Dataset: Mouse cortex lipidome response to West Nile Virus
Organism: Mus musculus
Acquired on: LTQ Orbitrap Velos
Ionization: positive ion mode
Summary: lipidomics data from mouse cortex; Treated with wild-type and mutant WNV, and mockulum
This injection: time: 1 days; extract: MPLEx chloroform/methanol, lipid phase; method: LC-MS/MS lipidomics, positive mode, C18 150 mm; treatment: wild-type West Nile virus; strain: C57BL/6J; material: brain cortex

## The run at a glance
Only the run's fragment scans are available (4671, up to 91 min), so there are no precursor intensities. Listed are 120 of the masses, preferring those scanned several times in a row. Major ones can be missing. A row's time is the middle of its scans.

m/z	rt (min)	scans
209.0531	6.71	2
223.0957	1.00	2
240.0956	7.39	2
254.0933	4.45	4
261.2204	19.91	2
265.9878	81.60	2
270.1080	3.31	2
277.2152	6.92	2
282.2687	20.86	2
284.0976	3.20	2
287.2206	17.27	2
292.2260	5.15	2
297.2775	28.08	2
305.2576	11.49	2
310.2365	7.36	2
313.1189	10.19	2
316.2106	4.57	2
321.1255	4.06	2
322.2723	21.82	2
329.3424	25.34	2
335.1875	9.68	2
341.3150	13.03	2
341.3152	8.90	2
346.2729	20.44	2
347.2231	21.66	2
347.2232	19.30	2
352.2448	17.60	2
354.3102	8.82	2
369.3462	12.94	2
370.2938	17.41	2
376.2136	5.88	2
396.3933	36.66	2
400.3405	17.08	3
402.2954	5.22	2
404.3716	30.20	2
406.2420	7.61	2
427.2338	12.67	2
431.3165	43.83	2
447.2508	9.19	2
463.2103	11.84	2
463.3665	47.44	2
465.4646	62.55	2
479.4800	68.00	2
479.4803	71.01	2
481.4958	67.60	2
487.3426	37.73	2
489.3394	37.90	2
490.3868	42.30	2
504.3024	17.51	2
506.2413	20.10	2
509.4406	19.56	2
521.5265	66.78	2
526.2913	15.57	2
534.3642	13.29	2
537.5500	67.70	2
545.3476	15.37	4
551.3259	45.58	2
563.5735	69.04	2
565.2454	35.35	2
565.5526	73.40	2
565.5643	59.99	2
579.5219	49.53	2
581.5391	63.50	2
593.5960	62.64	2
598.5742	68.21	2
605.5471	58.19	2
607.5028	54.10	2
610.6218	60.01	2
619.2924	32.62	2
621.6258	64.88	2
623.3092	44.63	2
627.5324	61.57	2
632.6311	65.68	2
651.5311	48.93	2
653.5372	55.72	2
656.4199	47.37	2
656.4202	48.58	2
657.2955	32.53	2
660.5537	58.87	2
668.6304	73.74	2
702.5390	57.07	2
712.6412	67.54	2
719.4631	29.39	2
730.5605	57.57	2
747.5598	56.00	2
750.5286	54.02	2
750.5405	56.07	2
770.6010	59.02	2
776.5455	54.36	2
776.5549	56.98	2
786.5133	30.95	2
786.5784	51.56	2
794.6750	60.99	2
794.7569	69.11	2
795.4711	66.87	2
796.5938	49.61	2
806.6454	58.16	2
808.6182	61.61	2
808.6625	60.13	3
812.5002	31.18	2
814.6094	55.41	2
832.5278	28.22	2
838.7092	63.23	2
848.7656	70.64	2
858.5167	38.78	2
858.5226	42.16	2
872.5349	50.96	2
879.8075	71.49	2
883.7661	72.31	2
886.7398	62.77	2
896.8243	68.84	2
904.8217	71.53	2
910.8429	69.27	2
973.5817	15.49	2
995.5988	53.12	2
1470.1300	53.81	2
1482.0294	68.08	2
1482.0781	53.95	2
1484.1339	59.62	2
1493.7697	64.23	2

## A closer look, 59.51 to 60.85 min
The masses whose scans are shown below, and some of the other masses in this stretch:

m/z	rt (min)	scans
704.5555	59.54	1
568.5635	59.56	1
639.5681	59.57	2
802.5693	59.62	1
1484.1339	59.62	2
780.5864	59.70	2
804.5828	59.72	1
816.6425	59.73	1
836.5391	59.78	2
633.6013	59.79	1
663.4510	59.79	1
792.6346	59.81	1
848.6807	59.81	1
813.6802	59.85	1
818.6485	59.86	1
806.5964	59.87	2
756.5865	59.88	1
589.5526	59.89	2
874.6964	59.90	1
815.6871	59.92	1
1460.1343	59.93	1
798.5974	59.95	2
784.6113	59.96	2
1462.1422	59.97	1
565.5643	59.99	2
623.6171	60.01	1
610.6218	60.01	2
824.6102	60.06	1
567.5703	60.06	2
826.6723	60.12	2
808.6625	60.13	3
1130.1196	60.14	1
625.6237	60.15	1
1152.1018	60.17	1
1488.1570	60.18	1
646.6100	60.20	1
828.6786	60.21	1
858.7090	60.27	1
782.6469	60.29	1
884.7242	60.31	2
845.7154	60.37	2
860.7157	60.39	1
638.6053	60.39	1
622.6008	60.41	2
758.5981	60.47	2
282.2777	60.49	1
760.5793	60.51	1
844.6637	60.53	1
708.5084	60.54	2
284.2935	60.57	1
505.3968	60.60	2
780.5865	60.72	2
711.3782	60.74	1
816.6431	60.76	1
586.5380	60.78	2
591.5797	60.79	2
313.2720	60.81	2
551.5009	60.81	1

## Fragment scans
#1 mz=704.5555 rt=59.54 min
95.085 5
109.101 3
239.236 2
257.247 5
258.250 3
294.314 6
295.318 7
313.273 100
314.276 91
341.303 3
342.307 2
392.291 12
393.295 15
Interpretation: Lipid PE O-34:1 (C39H78NO7P, [M+H]+); chains and positions are not fixed.
Peaks:
- 95.085 = C7H11+
- 257.247 = C16H33O2+
- 294.314 = C20H40N+
- 313.273 = C19H37O3+
- 392.291 = C20H43NO4P+

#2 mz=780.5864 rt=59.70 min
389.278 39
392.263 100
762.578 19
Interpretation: Composition C45H83NO7P+; not identified further. A better scan would help confirm this.

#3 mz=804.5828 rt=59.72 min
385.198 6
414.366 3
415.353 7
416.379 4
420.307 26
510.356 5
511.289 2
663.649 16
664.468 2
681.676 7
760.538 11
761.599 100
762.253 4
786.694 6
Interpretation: Ion formula probably C47H83NO7P+. A better scan would help confirm this. Much of the strong signal is not assigned to this ion.

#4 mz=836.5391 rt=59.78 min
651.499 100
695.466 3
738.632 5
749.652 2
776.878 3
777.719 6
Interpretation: Tentatively the lipid PS 40:6 (C46H78NO10P, [M+H]+). A better scan would help confirm this.

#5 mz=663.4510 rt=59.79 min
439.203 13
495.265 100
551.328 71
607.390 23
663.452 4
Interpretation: [M+H]+ of C42H63O4P, probably Tris(2,4-di-tert-butylphenyl)phosphate, CC(C)(C)c1ccc(OP(=O)(Oc2ccc(C(C)(C)C)cc2C(C)(C)C)Oc2ccc(C(C)(C)C)cc2C(C)(C)C)c(C(C)(C)C)c1.
Structure candidates for C42H63O4P [M+H]+, most likely first:
- 80% Tris(2,4-di-tert-butylphenyl)phosphate, CC(C)(C)c1ccc(OP(=O)(Oc2ccc(C(C)(C)C)cc2C(C)(C)C)Oc2ccc(C(C)(C)C)cc2C(C)(C)C)c(C(C)(C)C)c1
- 4% tris(3,5-ditert-butylphenyl) phosphate, CC(C)(C)c1cc(OP(=O)(Oc2cc(C(C)(C)C)cc(C(C)(C)C)c2)Oc2cc(C(C)(C)C)cc(C(C)(C)C)c2)cc(C(C)(C)C)c1
- 16% not listed
Peaks:
- 439.203 = C26H32O4P+
- 495.265 = C30H40O4P+
- 551.328 = C34H48O4P+
- 607.390 = C38H56O4P+ (C4H8 lost)
- 663.452 = C42H64O4P+ precursor

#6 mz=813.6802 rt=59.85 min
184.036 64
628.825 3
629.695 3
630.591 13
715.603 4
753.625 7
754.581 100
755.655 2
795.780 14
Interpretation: Ion formula probably C47H94N2O6P+. A better scan would help confirm this. Much of the strong signal is not assigned to this ion.

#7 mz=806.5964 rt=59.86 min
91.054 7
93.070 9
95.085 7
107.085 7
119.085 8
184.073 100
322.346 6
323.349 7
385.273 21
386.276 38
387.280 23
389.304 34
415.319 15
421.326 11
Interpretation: Ion formula probably C47H85NO7P+.
Peaks:
- 91.054 = C7H7+
- 93.070 = C7H9+
- 95.085 = C7H11+
- 107.085 = C8H11+
- 119.085 = C9H11+
- 184.073 = C5H15NO4P+
- 322.346 = C22H44N+
- 385.273 = C25H37O3+
- 389.304 = C25H41O3+
- 415.319 = C27H43O3+

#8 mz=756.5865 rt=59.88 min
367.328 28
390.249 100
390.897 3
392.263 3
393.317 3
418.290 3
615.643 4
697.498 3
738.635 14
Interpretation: Ion formula probably C43H83NO7P+. A better scan would help confirm this.

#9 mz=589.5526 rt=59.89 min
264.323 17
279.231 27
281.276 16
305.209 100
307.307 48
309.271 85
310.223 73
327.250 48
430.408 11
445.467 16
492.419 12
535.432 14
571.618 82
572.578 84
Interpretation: Ion formula probably C39H73O3+. A better scan would help confirm this.

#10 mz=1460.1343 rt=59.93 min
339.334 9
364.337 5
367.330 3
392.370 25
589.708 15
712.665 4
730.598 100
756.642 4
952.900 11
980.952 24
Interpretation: Ion formula probably C82H161N2O14P2+. Another ion of the same compound would help confirm this. Much of the strong signal is not assigned to this ion.

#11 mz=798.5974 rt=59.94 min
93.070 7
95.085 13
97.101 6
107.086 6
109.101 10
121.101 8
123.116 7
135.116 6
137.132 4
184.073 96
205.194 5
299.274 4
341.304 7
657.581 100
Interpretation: Composition C45H85NO8P+; not identified further.
Peaks:
- 93.070 = C7H9+
- 95.085 = C7H11+
- 97.101 = C7H13+
- 107.086 = C8H11+
- 109.101 = C8H13+
- 121.101 = C9H13+
- 123.116 = C9H15+
- 135.116 = C10H15+
- 137.132 = C10H17+
- 184.073 = C5H15NO4P+
- 205.194 = C15H25+
- 341.304 = C21H41O3+
- 657.581 = C43H77O4+

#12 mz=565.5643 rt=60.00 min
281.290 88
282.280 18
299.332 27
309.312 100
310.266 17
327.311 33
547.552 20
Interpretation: Composition C36H73N2O2+; not identified further. A better scan would help confirm this.

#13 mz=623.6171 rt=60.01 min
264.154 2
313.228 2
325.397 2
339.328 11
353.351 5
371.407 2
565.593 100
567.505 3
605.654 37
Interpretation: Likely inorganic or metal-containing ion. A better scan would help confirm this.

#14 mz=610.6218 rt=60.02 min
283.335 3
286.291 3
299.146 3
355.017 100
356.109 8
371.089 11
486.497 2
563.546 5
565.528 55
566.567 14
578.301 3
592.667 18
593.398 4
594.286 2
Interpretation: Likely siloxane background ion. A better scan would help confirm this.

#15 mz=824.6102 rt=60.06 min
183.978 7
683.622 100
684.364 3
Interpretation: Composition C47H87NO8P+; not identified further. A better scan would help confirm this.

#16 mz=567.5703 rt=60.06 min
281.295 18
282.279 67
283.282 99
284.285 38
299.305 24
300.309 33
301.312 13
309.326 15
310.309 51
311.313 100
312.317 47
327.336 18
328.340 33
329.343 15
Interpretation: Composition C36H73N2O2+; not identified further. What was isolated is the M+2 isotope of that ion.

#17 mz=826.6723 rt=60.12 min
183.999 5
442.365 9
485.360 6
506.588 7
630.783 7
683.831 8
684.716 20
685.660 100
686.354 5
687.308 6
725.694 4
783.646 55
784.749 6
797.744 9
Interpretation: Ion formula probably C48H92NO9+. Another ion of the same compound would help confirm this.
Peaks:
- 442.365 = C29H48NO2+

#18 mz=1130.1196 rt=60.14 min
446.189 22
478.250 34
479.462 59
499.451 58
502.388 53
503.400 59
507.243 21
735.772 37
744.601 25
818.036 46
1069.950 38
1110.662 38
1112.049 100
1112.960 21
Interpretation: Ion formula probably C72H145N4O4+. Another ion of the same compound would help confirm this.

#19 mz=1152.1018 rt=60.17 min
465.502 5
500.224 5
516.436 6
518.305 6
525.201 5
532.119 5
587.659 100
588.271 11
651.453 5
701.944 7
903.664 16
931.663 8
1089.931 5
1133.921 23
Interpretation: Ion formula probably C72H144N4NaO4+. Another ion of the same compound would help confirm this. Much of the strong signal is not assigned to this ion.

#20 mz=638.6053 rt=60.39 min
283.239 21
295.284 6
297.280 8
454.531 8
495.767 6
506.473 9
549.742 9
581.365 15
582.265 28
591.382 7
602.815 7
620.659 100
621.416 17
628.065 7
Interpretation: Ion formula probably C40H80NO4+. Much of the strong signal is not assigned to this ion.

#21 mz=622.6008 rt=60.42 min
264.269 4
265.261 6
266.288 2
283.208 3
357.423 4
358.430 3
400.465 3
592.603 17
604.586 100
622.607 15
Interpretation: Likely inorganic or metal-containing ion.

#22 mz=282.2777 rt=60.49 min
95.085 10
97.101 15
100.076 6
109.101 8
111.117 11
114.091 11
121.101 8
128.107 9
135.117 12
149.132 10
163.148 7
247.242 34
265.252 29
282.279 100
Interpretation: Tentatively the lipid FA 18:1 amide (C18H35NO, [M+H]+).
Peaks:
- 95.085 = C7H11+
- 97.101 = C7H13+
- 100.076 = C5H10NO+
- 109.101 = C8H13+
- 111.117 = C8H15+
- 114.091 = C6H12NO+
- 121.101 = C9H13+
- 128.107 = C7H14NO+
- 135.117 = C10H15+
- 149.132 = C11H17+
- 247.242 = C18H31+ (H2O + NH3 lost)
- 265.252 = C18H33O+ (NH3 lost)
- 282.279 = C18H36NO+ precursor

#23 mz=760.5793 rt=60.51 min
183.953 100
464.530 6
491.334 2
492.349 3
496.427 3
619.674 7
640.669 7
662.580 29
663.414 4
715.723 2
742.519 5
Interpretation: Ion formula probably C42H83NO8P+. A better scan would help confirm this. Much of the strong signal is not assigned to this ion.

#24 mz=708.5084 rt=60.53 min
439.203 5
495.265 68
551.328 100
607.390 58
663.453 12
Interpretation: Neutral losses: C2H7N to 663.453. Formula candidates: C44H71NO4P+ 0.14. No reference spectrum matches.

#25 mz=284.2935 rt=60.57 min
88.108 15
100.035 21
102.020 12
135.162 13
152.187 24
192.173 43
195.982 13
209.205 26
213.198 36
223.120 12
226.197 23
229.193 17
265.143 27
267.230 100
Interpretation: Ion formula probably C18H38NO+.

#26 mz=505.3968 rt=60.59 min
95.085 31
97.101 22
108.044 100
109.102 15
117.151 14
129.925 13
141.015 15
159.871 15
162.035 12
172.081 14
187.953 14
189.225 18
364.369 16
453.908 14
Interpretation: By mass alone: 108.044 C6H6NO+, 97.101 C7H13+, 95.085 C7H11+. No formula scored well. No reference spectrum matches.

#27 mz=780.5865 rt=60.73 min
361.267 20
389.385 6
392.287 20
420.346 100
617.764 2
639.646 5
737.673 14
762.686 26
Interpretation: Ion formula probably C45H83NO7P+.
Peaks:
- 420.346 = C26H46NO3+

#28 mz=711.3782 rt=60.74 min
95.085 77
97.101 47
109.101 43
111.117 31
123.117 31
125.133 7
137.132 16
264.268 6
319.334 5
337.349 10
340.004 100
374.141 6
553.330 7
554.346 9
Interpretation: By mass alone: 137.132 C10H17+, 125.133 C9H17+, 123.117 C9H15+, 111.117 C8H15+, 109.101 C8H13+, 97.101 C7H13+, 95.085 C7H11+. No formula scored well. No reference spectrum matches.

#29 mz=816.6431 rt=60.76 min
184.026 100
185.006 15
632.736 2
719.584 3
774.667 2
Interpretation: Ion formula probably C46H91NO8P+. A better scan would help confirm this. Much of the strong signal is not assigned to this ion.

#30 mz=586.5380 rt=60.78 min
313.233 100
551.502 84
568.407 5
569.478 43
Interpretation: Composition C35H72NO5+; not identified further. Much of the strong signal is not assigned to this ion.

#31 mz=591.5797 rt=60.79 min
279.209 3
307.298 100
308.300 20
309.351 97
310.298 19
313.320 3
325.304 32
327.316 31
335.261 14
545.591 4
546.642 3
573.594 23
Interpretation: Ion formula probably C38H75N2O2+.
Peaks:
- 307.298 = C21H39O+
- 309.351 = C22H45+

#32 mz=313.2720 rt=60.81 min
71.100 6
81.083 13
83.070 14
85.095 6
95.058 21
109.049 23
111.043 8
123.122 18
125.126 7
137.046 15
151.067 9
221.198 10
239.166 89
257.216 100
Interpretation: By mass alone: 109.049 C3H9O4+. No formula scored well. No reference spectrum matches.

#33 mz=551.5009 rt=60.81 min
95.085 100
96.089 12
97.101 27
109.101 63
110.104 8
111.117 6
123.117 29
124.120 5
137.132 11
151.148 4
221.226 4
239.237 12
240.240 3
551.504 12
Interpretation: Composition C35H67O4+; not identified further. Class: Glycerolipids.
Peaks:
- 95.085 = C7H11+
- 97.101 = C7H13+
- 109.101 = C8H13+
- 111.117 = C8H15+
- 123.117 = C9H15+
- 137.132 = C10H17+
- 151.148 = C11H19+
- 239.237 = C16H31O+
- 551.504 = C35H67O4+ precursor

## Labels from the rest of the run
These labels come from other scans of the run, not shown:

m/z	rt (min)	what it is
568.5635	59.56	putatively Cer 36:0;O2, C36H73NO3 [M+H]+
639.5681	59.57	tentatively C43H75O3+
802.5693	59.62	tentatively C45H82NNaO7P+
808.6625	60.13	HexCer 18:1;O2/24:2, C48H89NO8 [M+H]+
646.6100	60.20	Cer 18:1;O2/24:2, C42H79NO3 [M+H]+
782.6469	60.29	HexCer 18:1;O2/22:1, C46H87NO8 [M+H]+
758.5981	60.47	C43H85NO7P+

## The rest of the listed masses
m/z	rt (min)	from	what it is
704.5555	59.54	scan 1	PE O-34:1, C39H78NO7P [M+H]+
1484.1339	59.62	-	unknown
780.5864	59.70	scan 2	probably C45H83NO7P+
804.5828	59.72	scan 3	tentatively C47H83NO7P+ (the spectrum may be mixed)
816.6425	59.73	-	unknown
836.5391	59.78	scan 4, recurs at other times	tentatively PS 40:6, C46H78NO10P [M+H]+ (perhaps background, or a peak's tail)
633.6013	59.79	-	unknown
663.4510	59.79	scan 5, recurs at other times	likely Tris(2,4-di-tert-butylphenyl)phosphate, C42H63O4P [M+H]+, usually a lab contaminant (perhaps background, or a peak's tail)
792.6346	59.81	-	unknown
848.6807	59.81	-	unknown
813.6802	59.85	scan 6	tentatively C47H94N2O6P+ (the spectrum may be mixed)
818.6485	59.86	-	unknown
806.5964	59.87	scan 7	tentatively C47H85NO7P+
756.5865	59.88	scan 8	tentatively C43H83NO7P+
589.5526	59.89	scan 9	tentatively C39H73O3+
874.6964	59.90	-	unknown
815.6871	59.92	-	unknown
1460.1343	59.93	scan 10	tentatively C82H161N2O14P2+ (the spectrum may be mixed)
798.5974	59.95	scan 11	C45H85NO8P+
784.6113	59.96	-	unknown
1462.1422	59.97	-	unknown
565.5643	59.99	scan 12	probably C36H73N2O2+
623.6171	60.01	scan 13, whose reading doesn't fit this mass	unknown
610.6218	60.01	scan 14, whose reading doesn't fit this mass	unknown
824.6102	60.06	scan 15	probably C47H87NO8P+
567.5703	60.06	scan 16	perhaps an isotope peak of C36H73N2O2+
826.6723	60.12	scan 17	tentatively C48H92NO9+
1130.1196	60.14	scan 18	tentatively C72H145N4O4+
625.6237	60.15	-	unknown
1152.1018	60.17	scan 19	tentatively C72H144N4NaO4+ (the spectrum may be mixed)
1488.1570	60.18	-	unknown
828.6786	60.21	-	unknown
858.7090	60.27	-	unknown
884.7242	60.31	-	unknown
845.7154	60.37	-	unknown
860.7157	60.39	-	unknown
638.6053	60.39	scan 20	tentatively C40H80NO4+ (the spectrum may be mixed)
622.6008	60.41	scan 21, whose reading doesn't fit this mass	unknown
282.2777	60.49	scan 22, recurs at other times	tentatively FA 18:1 amide, C18H35NO [M+H]+, usually a lab contaminant (perhaps background, or a peak's tail)
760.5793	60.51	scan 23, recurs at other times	tentatively C42H83NO8P+ (the spectrum may be mixed) (perhaps background, or a peak's tail)
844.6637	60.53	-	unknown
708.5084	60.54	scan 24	unknown
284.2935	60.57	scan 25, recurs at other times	tentatively C18H38NO+ (perhaps background, or a peak's tail)
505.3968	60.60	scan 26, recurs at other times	unknown (perhaps background, or a peak's tail)
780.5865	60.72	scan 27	tentatively C45H83NO7P+
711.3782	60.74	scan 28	unknown
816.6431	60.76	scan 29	tentatively C46H91NO8P+ (the spectrum may be mixed)
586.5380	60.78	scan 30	probably C35H72NO5+ (the spectrum may be mixed)
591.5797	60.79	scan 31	tentatively C38H75N2O2+
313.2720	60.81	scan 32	unknown
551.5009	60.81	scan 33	C35H67O4+